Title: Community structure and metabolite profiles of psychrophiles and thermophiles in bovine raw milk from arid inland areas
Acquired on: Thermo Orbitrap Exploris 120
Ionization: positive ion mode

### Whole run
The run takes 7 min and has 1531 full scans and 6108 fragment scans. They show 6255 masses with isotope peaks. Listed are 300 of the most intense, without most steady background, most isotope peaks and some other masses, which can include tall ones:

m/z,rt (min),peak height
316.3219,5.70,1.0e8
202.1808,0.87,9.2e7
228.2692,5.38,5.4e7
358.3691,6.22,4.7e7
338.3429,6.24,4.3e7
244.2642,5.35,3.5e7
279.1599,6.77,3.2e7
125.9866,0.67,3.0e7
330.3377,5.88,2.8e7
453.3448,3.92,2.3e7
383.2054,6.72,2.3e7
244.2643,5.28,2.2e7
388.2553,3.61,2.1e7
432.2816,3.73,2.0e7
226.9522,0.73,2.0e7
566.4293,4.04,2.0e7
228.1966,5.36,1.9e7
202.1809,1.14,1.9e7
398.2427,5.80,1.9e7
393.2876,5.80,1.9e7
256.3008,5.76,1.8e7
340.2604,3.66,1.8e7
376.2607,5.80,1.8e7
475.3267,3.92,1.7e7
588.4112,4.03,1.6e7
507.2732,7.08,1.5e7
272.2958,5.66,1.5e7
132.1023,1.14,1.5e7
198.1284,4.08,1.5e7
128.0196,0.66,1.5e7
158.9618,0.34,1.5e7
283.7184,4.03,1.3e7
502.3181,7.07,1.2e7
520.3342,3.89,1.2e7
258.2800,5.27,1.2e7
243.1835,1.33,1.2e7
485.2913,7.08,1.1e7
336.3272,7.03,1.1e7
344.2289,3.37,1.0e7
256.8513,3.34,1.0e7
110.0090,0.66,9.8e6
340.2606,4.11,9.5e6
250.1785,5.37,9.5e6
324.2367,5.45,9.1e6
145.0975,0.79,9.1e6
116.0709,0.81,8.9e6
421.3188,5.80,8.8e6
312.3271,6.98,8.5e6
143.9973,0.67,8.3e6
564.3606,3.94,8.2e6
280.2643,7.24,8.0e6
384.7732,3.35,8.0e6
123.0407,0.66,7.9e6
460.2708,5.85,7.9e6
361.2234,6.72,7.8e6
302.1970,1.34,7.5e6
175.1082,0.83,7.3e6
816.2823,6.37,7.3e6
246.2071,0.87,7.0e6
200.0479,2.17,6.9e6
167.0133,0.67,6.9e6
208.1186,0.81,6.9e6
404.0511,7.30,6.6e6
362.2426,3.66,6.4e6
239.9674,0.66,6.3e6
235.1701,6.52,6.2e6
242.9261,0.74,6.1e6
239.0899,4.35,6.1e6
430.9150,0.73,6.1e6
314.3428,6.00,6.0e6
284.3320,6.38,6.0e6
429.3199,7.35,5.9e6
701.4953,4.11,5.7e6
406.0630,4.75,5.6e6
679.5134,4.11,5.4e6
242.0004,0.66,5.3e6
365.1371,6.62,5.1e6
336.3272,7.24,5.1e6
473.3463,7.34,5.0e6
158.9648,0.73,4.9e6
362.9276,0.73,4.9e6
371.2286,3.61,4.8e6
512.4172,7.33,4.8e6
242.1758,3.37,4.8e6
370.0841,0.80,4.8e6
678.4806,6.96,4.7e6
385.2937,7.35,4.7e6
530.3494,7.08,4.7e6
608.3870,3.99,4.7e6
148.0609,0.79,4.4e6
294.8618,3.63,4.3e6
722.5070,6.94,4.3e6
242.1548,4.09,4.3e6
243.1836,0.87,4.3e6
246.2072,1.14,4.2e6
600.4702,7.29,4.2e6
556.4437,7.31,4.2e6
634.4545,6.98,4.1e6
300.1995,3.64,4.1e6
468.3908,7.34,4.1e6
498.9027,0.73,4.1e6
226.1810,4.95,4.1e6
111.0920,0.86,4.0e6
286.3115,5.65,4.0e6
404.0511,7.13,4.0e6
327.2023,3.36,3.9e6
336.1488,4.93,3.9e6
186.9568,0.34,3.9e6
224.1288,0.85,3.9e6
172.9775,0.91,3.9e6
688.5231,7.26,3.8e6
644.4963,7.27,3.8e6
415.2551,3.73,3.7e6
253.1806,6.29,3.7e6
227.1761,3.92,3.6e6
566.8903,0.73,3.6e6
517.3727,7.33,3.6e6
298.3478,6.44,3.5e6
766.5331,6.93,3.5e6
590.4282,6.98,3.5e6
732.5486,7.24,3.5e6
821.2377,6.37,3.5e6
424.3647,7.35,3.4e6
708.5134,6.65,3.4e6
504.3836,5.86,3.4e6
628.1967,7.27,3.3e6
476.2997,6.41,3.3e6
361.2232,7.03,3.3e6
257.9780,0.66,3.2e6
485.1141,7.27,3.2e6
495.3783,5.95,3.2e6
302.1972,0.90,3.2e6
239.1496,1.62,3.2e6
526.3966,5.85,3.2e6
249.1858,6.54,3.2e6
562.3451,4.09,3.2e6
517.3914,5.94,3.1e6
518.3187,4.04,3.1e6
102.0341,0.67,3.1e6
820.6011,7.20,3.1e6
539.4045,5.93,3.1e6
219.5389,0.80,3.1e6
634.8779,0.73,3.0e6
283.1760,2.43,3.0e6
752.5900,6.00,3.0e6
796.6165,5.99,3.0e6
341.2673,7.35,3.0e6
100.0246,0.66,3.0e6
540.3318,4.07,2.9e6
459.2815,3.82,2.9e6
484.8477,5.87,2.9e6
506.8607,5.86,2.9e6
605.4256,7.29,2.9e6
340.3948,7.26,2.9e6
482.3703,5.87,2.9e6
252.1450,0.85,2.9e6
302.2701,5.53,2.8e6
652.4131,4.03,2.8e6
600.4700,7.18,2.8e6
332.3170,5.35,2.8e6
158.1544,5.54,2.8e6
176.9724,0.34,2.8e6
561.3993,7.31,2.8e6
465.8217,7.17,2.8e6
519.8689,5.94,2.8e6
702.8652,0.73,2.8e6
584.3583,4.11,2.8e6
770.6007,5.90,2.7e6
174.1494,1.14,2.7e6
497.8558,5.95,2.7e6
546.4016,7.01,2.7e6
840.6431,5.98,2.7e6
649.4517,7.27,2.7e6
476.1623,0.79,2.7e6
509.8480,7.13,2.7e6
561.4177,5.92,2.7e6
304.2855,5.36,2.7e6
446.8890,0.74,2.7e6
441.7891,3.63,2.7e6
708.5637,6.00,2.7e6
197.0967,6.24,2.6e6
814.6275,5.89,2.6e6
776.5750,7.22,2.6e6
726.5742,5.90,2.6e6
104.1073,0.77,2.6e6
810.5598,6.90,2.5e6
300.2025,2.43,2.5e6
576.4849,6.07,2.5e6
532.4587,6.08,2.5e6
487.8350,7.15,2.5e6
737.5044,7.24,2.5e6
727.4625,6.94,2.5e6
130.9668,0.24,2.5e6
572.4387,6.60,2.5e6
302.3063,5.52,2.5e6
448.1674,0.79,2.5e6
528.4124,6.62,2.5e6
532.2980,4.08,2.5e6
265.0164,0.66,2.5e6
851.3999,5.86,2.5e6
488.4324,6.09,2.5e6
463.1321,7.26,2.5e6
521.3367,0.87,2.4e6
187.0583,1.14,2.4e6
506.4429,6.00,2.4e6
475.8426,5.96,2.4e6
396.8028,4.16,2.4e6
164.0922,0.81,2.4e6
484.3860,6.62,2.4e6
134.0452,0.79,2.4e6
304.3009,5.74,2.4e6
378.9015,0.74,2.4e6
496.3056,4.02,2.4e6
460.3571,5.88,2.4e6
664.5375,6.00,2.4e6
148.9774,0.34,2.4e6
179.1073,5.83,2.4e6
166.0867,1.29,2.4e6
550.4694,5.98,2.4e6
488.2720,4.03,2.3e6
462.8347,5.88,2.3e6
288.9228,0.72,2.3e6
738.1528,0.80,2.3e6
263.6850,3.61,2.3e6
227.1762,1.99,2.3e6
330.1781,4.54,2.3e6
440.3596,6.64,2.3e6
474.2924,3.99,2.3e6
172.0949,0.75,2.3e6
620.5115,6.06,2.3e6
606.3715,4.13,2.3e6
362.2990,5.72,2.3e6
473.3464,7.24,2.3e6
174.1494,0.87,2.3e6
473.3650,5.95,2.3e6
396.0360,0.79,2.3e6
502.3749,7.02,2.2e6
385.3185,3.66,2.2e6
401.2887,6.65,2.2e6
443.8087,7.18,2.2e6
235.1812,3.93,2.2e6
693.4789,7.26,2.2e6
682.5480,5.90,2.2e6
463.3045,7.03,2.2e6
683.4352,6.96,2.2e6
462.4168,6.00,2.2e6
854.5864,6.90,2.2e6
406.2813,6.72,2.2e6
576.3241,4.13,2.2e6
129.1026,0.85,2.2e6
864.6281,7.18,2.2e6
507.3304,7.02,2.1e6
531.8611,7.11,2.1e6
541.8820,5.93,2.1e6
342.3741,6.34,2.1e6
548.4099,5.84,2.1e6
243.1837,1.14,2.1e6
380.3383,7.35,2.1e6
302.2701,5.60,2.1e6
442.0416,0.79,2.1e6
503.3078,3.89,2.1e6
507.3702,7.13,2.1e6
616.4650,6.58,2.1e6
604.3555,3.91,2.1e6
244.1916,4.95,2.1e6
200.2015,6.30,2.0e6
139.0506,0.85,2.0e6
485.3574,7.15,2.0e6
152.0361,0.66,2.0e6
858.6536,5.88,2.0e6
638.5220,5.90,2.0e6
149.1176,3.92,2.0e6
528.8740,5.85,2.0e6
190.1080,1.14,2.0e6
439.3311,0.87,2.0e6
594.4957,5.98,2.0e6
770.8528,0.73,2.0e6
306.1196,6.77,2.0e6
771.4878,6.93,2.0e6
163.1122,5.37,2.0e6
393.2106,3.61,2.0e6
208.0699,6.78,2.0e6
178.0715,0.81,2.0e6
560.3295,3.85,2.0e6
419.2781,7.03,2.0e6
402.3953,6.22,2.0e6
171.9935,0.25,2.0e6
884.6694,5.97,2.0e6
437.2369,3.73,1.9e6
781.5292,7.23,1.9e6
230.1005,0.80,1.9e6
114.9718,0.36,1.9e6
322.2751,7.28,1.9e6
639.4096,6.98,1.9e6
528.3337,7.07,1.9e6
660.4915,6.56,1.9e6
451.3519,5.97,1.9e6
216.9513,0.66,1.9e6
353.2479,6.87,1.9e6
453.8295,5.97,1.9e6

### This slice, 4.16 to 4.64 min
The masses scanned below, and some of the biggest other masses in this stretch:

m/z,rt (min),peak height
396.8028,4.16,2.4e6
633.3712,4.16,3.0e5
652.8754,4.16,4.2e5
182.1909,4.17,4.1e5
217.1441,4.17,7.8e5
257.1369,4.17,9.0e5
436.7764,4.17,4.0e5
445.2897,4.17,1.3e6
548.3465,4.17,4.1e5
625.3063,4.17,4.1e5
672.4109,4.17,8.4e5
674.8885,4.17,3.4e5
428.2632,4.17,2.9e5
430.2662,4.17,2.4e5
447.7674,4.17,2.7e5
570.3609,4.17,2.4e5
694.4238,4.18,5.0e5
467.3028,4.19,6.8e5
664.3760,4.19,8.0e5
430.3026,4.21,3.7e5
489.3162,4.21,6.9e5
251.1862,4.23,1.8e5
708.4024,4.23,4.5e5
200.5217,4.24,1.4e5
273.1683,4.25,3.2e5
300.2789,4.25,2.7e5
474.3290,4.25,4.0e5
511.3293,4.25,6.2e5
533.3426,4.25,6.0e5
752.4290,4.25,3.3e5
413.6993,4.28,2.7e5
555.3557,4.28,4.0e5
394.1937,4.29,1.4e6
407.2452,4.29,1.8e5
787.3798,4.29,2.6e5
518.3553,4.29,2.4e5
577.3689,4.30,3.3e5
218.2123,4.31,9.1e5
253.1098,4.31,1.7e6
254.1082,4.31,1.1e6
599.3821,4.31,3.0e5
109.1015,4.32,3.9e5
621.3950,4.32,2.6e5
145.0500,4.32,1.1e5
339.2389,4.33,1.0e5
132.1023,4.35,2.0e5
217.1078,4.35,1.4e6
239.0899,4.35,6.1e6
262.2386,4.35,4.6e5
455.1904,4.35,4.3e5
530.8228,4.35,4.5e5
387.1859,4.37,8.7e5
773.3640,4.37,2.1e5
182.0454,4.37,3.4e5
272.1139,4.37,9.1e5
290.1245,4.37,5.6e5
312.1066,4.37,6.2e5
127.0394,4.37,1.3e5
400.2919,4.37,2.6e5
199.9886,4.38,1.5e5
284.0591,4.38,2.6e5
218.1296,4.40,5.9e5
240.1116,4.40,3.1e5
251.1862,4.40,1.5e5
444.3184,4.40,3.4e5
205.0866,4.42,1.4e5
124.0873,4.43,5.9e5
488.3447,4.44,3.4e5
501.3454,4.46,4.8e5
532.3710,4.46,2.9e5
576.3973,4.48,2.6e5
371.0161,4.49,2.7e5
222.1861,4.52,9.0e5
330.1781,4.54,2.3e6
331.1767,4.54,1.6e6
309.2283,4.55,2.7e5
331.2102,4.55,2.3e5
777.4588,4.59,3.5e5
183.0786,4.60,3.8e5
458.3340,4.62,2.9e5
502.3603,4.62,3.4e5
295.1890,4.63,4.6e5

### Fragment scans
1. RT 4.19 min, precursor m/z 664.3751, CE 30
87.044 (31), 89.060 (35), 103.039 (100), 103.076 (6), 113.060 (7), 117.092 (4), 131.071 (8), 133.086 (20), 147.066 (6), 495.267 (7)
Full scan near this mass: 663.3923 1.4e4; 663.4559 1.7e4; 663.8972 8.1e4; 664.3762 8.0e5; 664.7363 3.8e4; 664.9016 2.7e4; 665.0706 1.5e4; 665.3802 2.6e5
Likely formula C28H54O16 ([M+NH4]+, ion C28H58NO16+). Confidence 0.96. Likely class: Carboxylic acids and derivatives.
Chance of each structure for C28H54O16 [M+NH4]+:
  COC(=O)CCOCCOCCOCCOCCOCCOCCOCCOCCOCCOCCOCCOCC(=O)O: 0.23
  CC(=O)OCCOCCOCCOCCOCCOCCOCCOCCOCCOCCOCCOCCOCC(=O)O: 0.11
  COC(=O)COCCOCCOCCOCCOCCOCCOCCOCCOCCOCCOCCOCC(=O)OC: 0.09
  COC(=O)CCOCCOCCOCCOCCOCCOCCOCCOCCOCCOCCOCCOC(=O)OC (in silico): 0.03
  none of these: 0.54
Fragment ions:
  147.066 = C6H11O4+
  133.086 = C6H13O3+
  131.071 = C6H11O3+
  113.060 = C6H9O2+
  103.076 = C5H11O2+
  103.039 = C4H7O3+
  89.060 = C4H9O2+
  87.044 = C4H7O2+

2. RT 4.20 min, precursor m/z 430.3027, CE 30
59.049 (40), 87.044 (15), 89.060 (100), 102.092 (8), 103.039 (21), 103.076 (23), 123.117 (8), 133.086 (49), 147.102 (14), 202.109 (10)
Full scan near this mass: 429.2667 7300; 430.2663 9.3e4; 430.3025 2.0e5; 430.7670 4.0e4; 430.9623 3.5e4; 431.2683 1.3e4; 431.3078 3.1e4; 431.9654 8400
Likely formula C19H40O9 ([M+NH4]+, ion C19H44NO9+). Confidence 0.96. Likely class: Organooxygen compounds.
Fragment ions:
  202.109 = C9H16NO4+
  147.102 = C7H15O3+
  133.086 = C6H13O3+
  123.117 = C9H15+
  103.076 = C5H11O2+
  103.039 = C4H7O3+
  89.060 = C4H9O2+
  87.044 = C4H7O2+
  59.049 = C3H7O+

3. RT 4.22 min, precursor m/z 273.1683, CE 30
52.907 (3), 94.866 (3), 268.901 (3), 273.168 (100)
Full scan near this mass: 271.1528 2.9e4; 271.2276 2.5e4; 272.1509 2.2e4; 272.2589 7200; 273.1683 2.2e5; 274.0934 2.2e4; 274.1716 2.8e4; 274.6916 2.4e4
The ion is C12H26NaO5+. Another ion of the same compound would help confirm this.

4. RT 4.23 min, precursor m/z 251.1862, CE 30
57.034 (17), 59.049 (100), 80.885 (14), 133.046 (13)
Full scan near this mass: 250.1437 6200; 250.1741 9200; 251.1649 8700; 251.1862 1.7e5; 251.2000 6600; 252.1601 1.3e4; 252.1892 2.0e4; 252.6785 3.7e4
Likely Tetrapropylene glycol, CC(O)COC(C)COC(C)COC(C)CO (C12H26O5, [M+H]+). Confidence 0.71.
Chance of each structure for C12H26O5 [M+H]+:
  Tetrapropylene glycol, CC(O)COC(C)COC(C)COC(C)CO: 0.71
  CC(O)COC(C)COCC(C)OCC(C)O: 0.06
  none of these: 0.23
Fragment ions:
  59.049 = C3H7O+ loss of C9H20O4
  57.034 = C3H5O+

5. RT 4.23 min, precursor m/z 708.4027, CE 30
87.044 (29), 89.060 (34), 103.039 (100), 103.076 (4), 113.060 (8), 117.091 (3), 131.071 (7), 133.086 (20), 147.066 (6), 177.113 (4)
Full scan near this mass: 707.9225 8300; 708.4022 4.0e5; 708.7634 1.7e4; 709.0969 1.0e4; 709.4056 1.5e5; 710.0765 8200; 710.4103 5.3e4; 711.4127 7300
Likely formula C30H58O17 ([M+NH4]+, ion C30H62NO17+). Confidence 0.92.
Chance of each structure for C30H58O17 [M+NH4]+:
  COC(=O)CCOCCOCCOCCOCCOCCOCCOCCOCCOCCOCCOCCOCCOCC(=O)O: 0.30
  COC(=O)COCCOCCOCCOCCOCCOCCOCCOCCOCCOCCOCCOCCOCC(=O)OC: 0.09
  CC(=O)OCCOCCOCCOCCOCCOCCOCCOCCOCCOCCOCCOCCOCCOCC(=O)O (in silico): 0.06
  none of these: 0.55
Fragment ions:
  147.066 = C6H11O4+
  133.086 = C6H13O3+
  131.071 = C6H11O3+
  113.060 = C6H9O2+
  103.076 = C5H11O2+
  103.039 = C4H7O3+
  89.060 = C4H9O2+
  87.044 = C4H7O2+

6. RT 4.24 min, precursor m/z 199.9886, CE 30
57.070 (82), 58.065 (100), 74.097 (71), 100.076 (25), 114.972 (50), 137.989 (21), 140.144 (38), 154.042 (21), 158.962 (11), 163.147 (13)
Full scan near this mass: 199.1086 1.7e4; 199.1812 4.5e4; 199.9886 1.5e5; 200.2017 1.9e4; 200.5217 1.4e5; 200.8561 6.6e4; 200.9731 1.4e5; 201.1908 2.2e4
Probably not a sample metabolite as such: iron adduct ion, FeC5H8N2O3+. This scan alone may not settle the call. Confidence 0.93. The spectrum may be mixed.

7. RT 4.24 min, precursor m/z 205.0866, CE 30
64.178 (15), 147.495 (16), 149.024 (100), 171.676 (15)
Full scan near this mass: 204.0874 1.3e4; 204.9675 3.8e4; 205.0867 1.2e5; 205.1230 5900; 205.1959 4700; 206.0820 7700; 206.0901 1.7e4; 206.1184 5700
The ion is C12H13O3+. This scan alone may not settle the call. Confidence 0.98.
Fragment ions:
  149.024 = C8H5O3+ loss of C4H8

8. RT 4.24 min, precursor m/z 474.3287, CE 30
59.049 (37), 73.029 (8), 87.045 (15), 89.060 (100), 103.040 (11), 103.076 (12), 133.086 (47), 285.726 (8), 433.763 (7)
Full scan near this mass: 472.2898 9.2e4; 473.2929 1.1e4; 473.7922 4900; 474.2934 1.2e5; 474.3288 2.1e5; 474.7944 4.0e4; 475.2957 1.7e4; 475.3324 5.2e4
Likely formula C21H44O10 ([M+NH4]+, ion C21H48NO10+). Confidence 0.96. Likely class: Organooxygen compounds.
Chance of each structure for C21H44O10 [M+NH4]+:
  CCOCCOCCOCCOCCOCCOCCOCCOCCOCCOC: 0.12
  none of these: 0.88
Fragment ions:
  133.086 = C6H13O3+
  103.076 = C5H11O2+
  103.040 = C4H7O3+
  89.060 = C4H9O2+
  87.045 = C4H7O2+
  73.029 = C3H5O2+
  59.049 = C3H7O+

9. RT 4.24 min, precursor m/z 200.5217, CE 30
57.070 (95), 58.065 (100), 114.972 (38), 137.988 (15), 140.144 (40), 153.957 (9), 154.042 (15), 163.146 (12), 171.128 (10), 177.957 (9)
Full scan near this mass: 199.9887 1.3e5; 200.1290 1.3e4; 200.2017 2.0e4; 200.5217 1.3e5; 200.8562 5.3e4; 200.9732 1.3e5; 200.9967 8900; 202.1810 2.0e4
Not annotated. The spectrum may be mixed.

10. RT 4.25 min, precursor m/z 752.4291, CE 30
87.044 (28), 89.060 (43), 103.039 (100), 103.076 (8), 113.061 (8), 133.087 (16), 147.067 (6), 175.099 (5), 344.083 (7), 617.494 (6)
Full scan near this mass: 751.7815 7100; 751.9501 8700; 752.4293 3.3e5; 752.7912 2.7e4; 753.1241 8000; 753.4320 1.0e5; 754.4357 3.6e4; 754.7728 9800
Tentative composition C32H66NO18+. Confidence 0.68. Likely class: Carboxylic acids and derivatives.
Chance of each structure for C32H62O18 [M+NH4]+:
  COC(=O)CCOCCOCCOCCOCCOCCOCCOCCOCCOCCOCCOCCOCCOCCOCC(=O)O (in silico): 0.07
  COC(=O)COCCOCCOCCOCCOCCOCCOCCOCCOCCOCCOCCOCCOCCOCC(=O)OC: 0.05
  CC(=O)OCCOCCOCCOCCOCCOCCOCCOCCOCCOCCOCCOCCOCCOCCOCC(=O)O (in silico): 0.04
  none of these: 0.84
Fragment ions:
  344.083 = C10H18NO12+
  147.067 = C6H11O4+
  133.087 = C6H13O3+
  113.061 = C6H9O2+
  103.076 = C5H11O2+
  103.039 = C4H7O3+
  89.060 = C4H9O2+
  87.044 = C4H7O2+

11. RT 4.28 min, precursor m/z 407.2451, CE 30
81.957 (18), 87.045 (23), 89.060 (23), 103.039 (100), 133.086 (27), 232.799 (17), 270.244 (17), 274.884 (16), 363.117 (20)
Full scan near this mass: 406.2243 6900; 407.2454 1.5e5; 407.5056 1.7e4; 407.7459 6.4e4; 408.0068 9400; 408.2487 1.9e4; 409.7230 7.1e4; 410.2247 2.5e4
Tentative formulas, best first: C23H35O6+, score 0.11. Small ions: 133.086 C6H13O3+, 103.039 C4H7O3+, 89.060 C4H9O2+, 87.045 C4H7O2+.

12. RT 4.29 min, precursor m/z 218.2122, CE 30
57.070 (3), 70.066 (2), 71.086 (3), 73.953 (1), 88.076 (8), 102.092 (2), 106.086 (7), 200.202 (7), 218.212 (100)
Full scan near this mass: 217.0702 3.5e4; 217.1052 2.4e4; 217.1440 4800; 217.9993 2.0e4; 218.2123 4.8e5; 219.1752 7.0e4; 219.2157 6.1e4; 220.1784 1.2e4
[M+H]+ of C12H27NO2; best candidate, uncertain: 2-[2-hydroxyethyl(octyl)amino]ethanol, CCCCCCCCN(CCO)CCO. Confidence 0.59. Likely class: Organonitrogen compounds.
Chance of each structure:
  2-[2-hydroxyethyl(octyl)amino]ethanol, CCCCCCCCN(CCO)CCO as [M+H]+: 0.59
  Dodecanoic acid, CCCCCCCCCCCC(=O)O as [M+NH4]+: 0.07
  none of these: 0.34
Fragment ions:
  218.212 = C12H28NO2+ (precursor)
  200.202 = C12H26NO+ loss of H2O
  106.086 = C4H12NO2+ loss of C8H16
  102.092 = C5H12NO+ loss of C7H16O
  88.076 = C4H10NO+ loss of C8H18O
  71.086 = C5H11+ loss of C7H17NO2
  70.066 = C4H8N+
  57.070 = C4H9+ loss of C8H19NO2

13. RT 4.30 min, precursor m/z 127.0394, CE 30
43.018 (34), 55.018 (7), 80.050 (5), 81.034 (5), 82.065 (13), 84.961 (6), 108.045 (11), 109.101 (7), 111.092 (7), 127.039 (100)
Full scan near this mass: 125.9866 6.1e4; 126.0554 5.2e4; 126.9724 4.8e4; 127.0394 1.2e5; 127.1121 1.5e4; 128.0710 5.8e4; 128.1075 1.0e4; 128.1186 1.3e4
The ion is C6H7O3+.

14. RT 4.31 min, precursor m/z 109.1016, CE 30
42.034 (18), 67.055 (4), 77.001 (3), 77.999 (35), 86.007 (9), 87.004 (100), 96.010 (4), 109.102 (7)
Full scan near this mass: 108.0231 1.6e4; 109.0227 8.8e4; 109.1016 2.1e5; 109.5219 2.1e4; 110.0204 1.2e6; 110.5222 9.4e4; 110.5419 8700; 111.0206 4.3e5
Tentative composition C8H13+. Possibly formed in the source. Some main peaks are unassigned, so the spectrum may be mixed.

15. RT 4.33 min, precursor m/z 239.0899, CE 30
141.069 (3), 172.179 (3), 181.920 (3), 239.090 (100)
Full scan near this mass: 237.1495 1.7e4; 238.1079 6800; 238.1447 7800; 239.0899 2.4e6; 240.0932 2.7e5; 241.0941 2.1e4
The ion is C10H16NaO5+. Another ion of the same compound would help confirm this.

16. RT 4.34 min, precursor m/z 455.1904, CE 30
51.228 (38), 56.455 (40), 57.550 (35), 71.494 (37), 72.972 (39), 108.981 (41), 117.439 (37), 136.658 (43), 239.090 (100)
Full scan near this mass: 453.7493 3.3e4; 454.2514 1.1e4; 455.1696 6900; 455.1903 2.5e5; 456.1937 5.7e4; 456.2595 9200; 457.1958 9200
Appears at about the same time as scan 15, and the two masses fit one molecule, C10H16O5, as [M+Na]+ there and [2M+Na]+ here. The ion is then C20H32NaO10+.

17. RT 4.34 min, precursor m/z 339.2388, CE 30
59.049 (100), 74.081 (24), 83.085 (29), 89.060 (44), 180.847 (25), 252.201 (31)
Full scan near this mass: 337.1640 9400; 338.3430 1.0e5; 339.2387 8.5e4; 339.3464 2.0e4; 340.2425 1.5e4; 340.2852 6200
Tentative composition C16H35O7+. Confidence 0.73.
Chance of each structure for C16H34O7 [M+H]+:
  COCCOCCOCCOCCOCCOCCOC(C)C: 0.20
  COCC(O)COC(C)COC(C)COC(C)COC(C)CO: 0.03
  none of these: 0.77
Fragment ions:
  89.060 = C4H9O2+
  83.085 = C6H11+
  59.049 = C3H7O+

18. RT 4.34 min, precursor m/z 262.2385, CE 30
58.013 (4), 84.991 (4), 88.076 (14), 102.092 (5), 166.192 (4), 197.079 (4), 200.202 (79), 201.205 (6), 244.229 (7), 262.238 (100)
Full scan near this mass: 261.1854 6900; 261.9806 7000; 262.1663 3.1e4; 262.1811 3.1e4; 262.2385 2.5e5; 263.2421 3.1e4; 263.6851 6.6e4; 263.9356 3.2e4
[M+H]+ of C14H31NO3; best candidate, uncertain: 2-[2-(2-hydroxyethoxy)ethyl-octylamino]ethanol, CCCCCCCCN(CCO)CCOCCO. Confidence 0.58. Likely class: Organonitrogen compounds.
Chance of each structure for C14H31NO3 [M+H]+:
  2-[2-(2-hydroxyethoxy)ethyl-octylamino]ethanol, CCCCCCCCN(CCO)CCOCCO: 0.58
  none of these: 0.42
Fragment ions:
  262.238 = C14H32NO3+ (precursor)
  244.229 = C14H30NO2+ loss of H2O
  200.202 = C12H26NO+ loss of C2H6O2
  102.092 = C5H12NO+ loss of C9H20O2
  88.076 = C4H10NO+ loss of C10H22O2

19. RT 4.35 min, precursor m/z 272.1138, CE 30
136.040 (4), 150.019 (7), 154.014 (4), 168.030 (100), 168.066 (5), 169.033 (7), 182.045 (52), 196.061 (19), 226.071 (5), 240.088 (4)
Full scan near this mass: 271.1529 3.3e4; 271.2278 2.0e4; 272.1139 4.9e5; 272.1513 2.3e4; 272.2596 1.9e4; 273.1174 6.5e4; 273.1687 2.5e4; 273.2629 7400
Likely formula C12H17NO6 ([M+H]+, ion C12H18NO6+). Confidence 0.88.
Fragment ions:
  240.088 = C11H14NO5+ loss of CH4O
  226.071 = C10H12NO5+ loss of C2H6O
  196.061 = C9H10NO4+ loss of C3H8O2
  182.045 = C8H8NO4+ loss of C4H10O2
  168.066 = C8H10NO3+ loss of C4H8O3
  168.030 = C7H6NO4+ loss of C5H12O2
  154.014 = C6H4NO4+ loss of C6H14O2
  136.040 = C7H6NO2+ loss of C5H12O4

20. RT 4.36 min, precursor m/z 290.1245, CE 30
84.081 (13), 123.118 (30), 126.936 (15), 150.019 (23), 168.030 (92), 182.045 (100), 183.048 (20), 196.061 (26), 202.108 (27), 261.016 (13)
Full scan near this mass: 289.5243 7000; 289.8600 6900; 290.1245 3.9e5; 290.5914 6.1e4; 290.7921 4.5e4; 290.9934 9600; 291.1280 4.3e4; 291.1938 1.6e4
Tentative composition C12H20NO7+. Another ion of the same compound would help confirm this. Some main peaks are unassigned, so the spectrum may be mixed.

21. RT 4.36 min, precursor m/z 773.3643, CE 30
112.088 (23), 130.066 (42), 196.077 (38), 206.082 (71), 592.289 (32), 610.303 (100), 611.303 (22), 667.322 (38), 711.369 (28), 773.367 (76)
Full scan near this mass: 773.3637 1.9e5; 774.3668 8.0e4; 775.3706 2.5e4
Small ions: 130.066 C9H8N+, 112.088 C5H10N3+.

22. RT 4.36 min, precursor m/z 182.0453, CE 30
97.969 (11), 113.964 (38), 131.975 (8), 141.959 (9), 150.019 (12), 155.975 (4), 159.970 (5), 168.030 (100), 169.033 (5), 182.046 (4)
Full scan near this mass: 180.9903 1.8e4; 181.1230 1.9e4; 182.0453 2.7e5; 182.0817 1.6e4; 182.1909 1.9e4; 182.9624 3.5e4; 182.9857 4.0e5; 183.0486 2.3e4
Appears at about the same time as scan 19, whose fragments include this mass, so it may be a piece formed before the scan. From this scan alone: Likely formula C8H7NO4 ([M+H]+, ion C8H8NO4+). Confidence 0.90.
Fragment ions:
  182.046 = C8H8NO4+ (precursor)
  168.030 = C7H6NO4+ loss of CH2
  150.019 = C7H4NO3+ loss of CH4O

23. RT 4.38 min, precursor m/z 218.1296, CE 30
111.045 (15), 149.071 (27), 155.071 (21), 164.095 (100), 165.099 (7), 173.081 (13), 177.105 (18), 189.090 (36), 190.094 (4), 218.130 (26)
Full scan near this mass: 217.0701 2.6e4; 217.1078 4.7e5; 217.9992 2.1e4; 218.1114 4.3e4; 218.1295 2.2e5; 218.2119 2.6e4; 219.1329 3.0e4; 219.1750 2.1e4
Tentative formulas, best first: C12H16N3O+, score 0.64. If right, neutral C12H15N3O, [M+H]+.

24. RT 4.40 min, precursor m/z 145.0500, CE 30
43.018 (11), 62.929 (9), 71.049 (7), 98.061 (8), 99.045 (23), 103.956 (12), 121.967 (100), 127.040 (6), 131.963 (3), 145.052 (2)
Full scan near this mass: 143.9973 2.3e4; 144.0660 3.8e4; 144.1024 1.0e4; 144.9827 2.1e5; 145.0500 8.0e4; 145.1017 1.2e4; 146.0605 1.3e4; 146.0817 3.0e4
The ion is C6H9O4+. Some main peaks are unassigned, so the spectrum may be mixed. The spectrum may be mixed.

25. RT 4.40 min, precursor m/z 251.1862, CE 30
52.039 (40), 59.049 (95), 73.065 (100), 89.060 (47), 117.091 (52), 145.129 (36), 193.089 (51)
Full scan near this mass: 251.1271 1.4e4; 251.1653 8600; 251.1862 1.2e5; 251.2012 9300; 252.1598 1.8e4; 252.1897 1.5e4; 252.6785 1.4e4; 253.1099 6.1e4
Likely formula C12H26O5 ([M+H]+, ion C12H27O5+). Confidence 0.94. Likely class: Organooxygen compounds.
Fragment ions:
  117.091 = C6H13O2+ loss of C6H14O3
  89.060 = C4H9O2+ loss of C8H18O3
  73.065 = C4H9O+ loss of C8H18O4
  59.049 = C3H7O+ loss of C9H20O4

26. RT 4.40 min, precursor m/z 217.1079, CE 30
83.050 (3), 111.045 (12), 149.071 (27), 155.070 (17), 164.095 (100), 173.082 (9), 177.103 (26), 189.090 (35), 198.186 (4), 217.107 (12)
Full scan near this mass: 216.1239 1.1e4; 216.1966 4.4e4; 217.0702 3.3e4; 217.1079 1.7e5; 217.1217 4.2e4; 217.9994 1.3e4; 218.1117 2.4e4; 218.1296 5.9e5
Comes out with scan 15, and the two masses fit one molecule, C10H16O5, as [M+Na]+ there and [M+H]+ here. The ion is then C10H17O5+.

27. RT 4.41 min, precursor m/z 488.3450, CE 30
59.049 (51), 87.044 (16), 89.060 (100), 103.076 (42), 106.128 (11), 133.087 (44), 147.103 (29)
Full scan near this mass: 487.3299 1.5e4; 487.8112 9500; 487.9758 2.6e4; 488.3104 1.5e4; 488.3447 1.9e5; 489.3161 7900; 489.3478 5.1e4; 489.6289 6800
Likely formula C22H46O10 ([M+NH4]+, ion C22H50NO10+). Confidence 0.98.
Chance of each structure for C22H46O10 [M+NH4]+:
  CCCOCCOCCOCCOCCOCCOCCOCCOCCOCCOC: 0.28
  COCCOCCOCCOCCOCCOCCOCCOCCOCCOC(C)C: 0.11
  none of these: 0.61
Fragment ions:
  147.103 = C7H15O3+
  133.087 = C6H13O3+
  103.076 = C5H11O2+
  89.060 = C4H9O2+
  87.044 = C4H7O2+
  59.049 = C3H7O+

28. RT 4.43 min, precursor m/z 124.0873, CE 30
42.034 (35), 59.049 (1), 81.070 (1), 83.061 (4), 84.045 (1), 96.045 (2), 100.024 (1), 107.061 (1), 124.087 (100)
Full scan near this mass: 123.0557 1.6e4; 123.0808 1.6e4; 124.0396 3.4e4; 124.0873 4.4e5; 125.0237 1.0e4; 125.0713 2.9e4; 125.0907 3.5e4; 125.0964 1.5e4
Likely formula C6H9N3 ([M+H]+, ion C6H10N3+). Confidence 0.92.
Chance of each structure for C6H9N3 [M+H]+:
  2,4,6-trimethyl-1,3,5-triazine, Cc1nc(C)nc(C)n1: 0.43
  3,3'-Iminobispropanenitrile, N#CCCNCCC#N: 0.10
  2,5-dimethylpyrimidin-4-amine, Cc1ncc(C)c(N)n1: 0.03
  none of these: 0.44
Fragment ions:
  124.087 = C6H10N3+ (precursor)
  83.061 = C4H7N2+ loss of C2H3N
  42.034 = C2H4N+ loss of C4H6N2

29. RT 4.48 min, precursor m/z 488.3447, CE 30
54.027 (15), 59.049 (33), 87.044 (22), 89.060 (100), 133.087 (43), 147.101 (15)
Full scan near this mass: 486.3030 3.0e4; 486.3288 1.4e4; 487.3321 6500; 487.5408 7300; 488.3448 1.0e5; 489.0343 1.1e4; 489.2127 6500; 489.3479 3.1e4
Likely formula C22H46O10 ([M+NH4]+, ion C22H50NO10+). Confidence 0.96.
Chance of each structure for C22H46O10 [M+NH4]+:
  CCCOCCOCCOCCOCCOCCOCCOCCOCCOCCOC: 0.28
  COCCOCCOCCOCCOCCOCCOCCOCCOCCOC(C)C: 0.11
  none of these: 0.61
Fragment ions:
  147.101 = C7H15O3+
  133.087 = C6H13O3+
  89.060 = C4H9O2+
  87.044 = C4H7O2+
  59.049 = C3H7O+

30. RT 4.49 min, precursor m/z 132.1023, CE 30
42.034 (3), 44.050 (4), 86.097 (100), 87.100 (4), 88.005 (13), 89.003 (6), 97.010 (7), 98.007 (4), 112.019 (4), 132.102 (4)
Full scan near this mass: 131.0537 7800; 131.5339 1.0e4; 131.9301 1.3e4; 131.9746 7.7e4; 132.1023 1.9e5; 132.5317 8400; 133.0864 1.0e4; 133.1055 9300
Likely formula C6H13NO2 ([M+H]+, ion C6H14NO2+). Confidence 0.98.
Chance of each structure for C6H13NO2 [M+H]+:
  Leucine, CC(C)CC(N)C(=O)O: 0.13
  Isoleucine, CCC(C)C(N)C(=O)O: 0.06
  Norleucine, CCCCC(N)C(=O)O: 0.04
  none of these: 0.77
Fragment ions:
  132.102 = C6H14NO2+ (precursor)
  86.097 = C5H12N+ loss of CH2O2
  44.050 = C2H6N+ loss of C4H8O2

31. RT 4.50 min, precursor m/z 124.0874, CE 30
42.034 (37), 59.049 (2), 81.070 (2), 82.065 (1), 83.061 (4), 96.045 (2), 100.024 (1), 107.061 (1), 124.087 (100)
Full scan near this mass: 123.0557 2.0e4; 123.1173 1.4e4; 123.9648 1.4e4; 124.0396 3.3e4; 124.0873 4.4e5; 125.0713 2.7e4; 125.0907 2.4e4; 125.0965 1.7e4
The ion is C6H10N3+. Confidence 0.98.
Fragment ions:
  124.087 = C6H10N3+ (precursor)
  83.061 = C4H7N2+ loss of C2H3N
  42.034 = C2H4N+ loss of C4H6N2

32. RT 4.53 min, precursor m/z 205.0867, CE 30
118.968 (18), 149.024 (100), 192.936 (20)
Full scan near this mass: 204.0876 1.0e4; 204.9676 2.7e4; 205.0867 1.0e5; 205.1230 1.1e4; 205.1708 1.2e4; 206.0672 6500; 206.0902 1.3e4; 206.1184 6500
The ion is C12H13O3+. Confidence 0.95.
Fragment ions:
  149.024 = C8H5O3+ loss of C4H8

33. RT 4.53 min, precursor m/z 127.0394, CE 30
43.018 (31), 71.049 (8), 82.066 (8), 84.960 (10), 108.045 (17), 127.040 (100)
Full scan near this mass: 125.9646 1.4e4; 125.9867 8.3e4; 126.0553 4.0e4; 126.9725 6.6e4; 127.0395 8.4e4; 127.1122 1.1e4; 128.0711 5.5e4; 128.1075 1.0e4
The ion is C6H7O3+. Confidence 0.97. Likely class: Pyrans.
Fragment ions:
  127.040 = C6H7O3+ (precursor)
  71.049 = C4H7O+ loss of C2O2
  43.018 = C2H3O+ loss of C4H4O2

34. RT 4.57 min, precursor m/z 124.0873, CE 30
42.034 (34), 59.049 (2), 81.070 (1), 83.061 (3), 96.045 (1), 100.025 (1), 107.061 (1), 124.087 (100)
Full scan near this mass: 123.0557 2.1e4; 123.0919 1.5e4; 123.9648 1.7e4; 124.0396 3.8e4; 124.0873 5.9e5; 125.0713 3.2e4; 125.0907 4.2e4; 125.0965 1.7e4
The ion is C6H10N3+. Confidence 0.98.
Fragment ions:
  124.087 = C6H10N3+ (precursor)
  83.061 = C4H7N2+ loss of C2H3N
  42.034 = C2H4N+ loss of C4H6N2

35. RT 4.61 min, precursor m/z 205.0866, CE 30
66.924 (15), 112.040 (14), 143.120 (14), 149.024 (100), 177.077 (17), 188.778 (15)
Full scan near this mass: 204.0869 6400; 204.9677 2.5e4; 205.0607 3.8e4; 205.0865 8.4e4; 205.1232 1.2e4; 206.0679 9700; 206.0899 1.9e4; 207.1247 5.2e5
Tentative composition C12H13O3+. Confidence 0.79.
Chance of each structure for C12H14O4 [M+H-H2O]+:
  Monobutyl phthalate, CCCCOC(=O)c1ccccc1C(=O)O: 0.12
  none of these: 0.88
Fragment ions:
  149.024 = C8H5O3+ loss of C4H8

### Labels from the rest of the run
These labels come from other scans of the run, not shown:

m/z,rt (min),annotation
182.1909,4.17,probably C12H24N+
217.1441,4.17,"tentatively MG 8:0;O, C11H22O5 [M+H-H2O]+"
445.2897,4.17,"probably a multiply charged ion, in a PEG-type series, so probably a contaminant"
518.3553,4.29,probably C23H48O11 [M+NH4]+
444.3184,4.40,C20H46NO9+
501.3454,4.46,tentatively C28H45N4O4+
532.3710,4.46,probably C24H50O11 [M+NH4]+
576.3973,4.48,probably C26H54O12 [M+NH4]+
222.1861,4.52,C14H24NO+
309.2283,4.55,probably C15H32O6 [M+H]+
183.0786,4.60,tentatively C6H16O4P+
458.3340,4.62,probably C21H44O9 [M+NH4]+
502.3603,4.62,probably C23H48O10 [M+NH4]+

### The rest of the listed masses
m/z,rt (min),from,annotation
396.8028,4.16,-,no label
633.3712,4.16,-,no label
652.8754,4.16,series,"likely a PEG-type polymer or detergent, one of a series 44.026 Da apart in neutral mass"
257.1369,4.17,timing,probably [M+Na]+ of the molecule that gives 217.1441 (tentatively MG 8:0;O)
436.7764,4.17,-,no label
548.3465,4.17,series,"likely a PEG-type polymer or detergent, one of a series 44.026 Da apart in neutral mass"
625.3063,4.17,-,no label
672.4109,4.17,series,"likely a PEG-type polymer or detergent, one of a series 44.026 Da apart in neutral mass"
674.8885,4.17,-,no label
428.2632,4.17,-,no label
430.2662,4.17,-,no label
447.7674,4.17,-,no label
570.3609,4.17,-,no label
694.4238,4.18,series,"likely a PEG-type polymer or detergent, one of a series 44.026 Da apart in neutral mass"
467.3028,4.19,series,"likely a PEG-type polymer or detergent, one of a series 44.026 Da apart in neutral mass"
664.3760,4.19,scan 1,probably C28H54O16 [M+NH4]+
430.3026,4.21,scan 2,probably C19H40O9 [M+NH4]+
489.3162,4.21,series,"likely a PEG-type polymer or detergent, one of a series 44.026 Da apart in neutral mass"
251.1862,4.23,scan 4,"likely Tetrapropylene glycol, C12H26O5 [M+H]+, usually a lab contaminant"
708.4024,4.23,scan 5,probably C30H58O17 [M+NH4]+
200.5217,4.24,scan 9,no label
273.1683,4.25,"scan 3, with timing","probably [M+Na]+ of the molecule that gives 251.1862 (likely Tetrapropylene glycol), usually a lab contaminant"
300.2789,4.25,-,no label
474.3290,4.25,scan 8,probably C21H44O10 [M+NH4]+
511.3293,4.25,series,"likely a PEG-type polymer or detergent, one of a series 44.026 Da apart in neutral mass"
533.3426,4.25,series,"likely a PEG-type polymer or detergent, one of a series 44.026 Da apart in neutral mass"
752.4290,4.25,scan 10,tentatively C32H66NO18+
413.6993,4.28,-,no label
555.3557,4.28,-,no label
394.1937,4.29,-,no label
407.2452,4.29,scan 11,no label
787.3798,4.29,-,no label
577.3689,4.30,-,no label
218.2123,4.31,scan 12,"tentatively 2-[2-hydroxyethyl(octyl)amino]ethanol, C12H27NO2 [M+H]+, usually a lab contaminant"
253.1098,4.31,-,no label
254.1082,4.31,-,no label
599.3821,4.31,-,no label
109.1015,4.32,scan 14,tentatively C8H13+ (the spectrum may be mixed)
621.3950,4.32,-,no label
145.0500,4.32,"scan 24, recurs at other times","probably C6H9O4+ (the spectrum may be mixed) (perhaps background, or a peak's tail)"
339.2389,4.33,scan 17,tentatively C16H35O7+
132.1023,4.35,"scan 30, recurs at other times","probably C6H13NO2 [M+H]+ (perhaps background, or a peak's tail)"
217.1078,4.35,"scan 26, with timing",probably [M+H]+ of the molecule that gives 239.0899 (C10H16O5)
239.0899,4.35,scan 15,"probably C10H16NaO5+, which with 217.1078 and 455.1904 fits [M+Na]+ of C10H16O5"
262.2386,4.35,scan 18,"tentatively 2-[2-(2-hydroxyethoxy)ethyl-octylamino]ethanol, C14H31NO3 [M+H]+, usually a lab contaminant"
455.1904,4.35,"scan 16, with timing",probably [2M+Na]+ of the molecule that gives 239.0899 (C10H16O5)
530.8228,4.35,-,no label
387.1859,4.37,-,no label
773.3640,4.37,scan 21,no label
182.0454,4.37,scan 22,probably C8H7NO4 [M+H]+
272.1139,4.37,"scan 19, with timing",probably [M+H-H2O]+ of the molecule that gives 290.1245 (tentatively C12H19NO7)
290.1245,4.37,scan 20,"tentatively C12H20NO7+ (the spectrum may be mixed), which with 312.1066 and 272.1139 fits [M+H]+ of C12H19NO7"
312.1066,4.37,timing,probably [M+Na]+ of the molecule that gives 290.1245 (tentatively C12H19NO7)
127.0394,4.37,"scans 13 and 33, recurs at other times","probably C6H7O3+ (perhaps background, or a peak's tail)"
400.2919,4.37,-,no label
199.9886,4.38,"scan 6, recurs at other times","probably an iron adduct ion (perhaps background, or a peak's tail)"
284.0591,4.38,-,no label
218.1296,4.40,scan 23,no label
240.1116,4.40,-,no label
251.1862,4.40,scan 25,probably C12H26O5 [M+H]+
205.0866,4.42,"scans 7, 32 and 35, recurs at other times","probably C12H13O3+ (perhaps background, or a peak's tail)"
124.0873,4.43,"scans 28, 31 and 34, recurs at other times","probably C6H9N3 [M+H]+ (perhaps background, or a peak's tail)"
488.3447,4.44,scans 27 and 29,probably C22H46O10 [M+NH4]+
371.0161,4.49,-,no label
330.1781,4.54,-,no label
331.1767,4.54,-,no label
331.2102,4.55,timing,probably [M+Na]+ of the molecule that gives 309.2283 (C15H32O6)
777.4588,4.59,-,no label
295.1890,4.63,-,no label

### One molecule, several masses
- At 4.17 min, 2 masses probably come from one molecule, tentatively MG 8:0;O (C11H22O5): 217.1441 [M+H-H2O]+ and 257.1369 [M+Na]+.
- At 4.23 min, 2 masses probably come from one molecule, likely Tetrapropylene glycol (C12H26O5), usually a lab contaminant: 251.1862 [M+H]+ and 273.1683 [M+Na]+.
- At 4.35 min, 3 masses probably come from one molecule, C10H16O5: 239.0899 [M+Na]+, 217.1078 [M+H]+ and 455.1904 [2M+Na]+.
- At 4.37 min, 3 masses probably come from one molecule, C12H19NO7: 290.1245 [M+H]+, 312.1066 [M+Na]+ and 272.1139 [M+H-H2O]+.
- At 4.55 min, 2 masses probably come from one molecule, C15H32O6: 309.2283 [M+H]+ and 331.2102 [M+Na]+.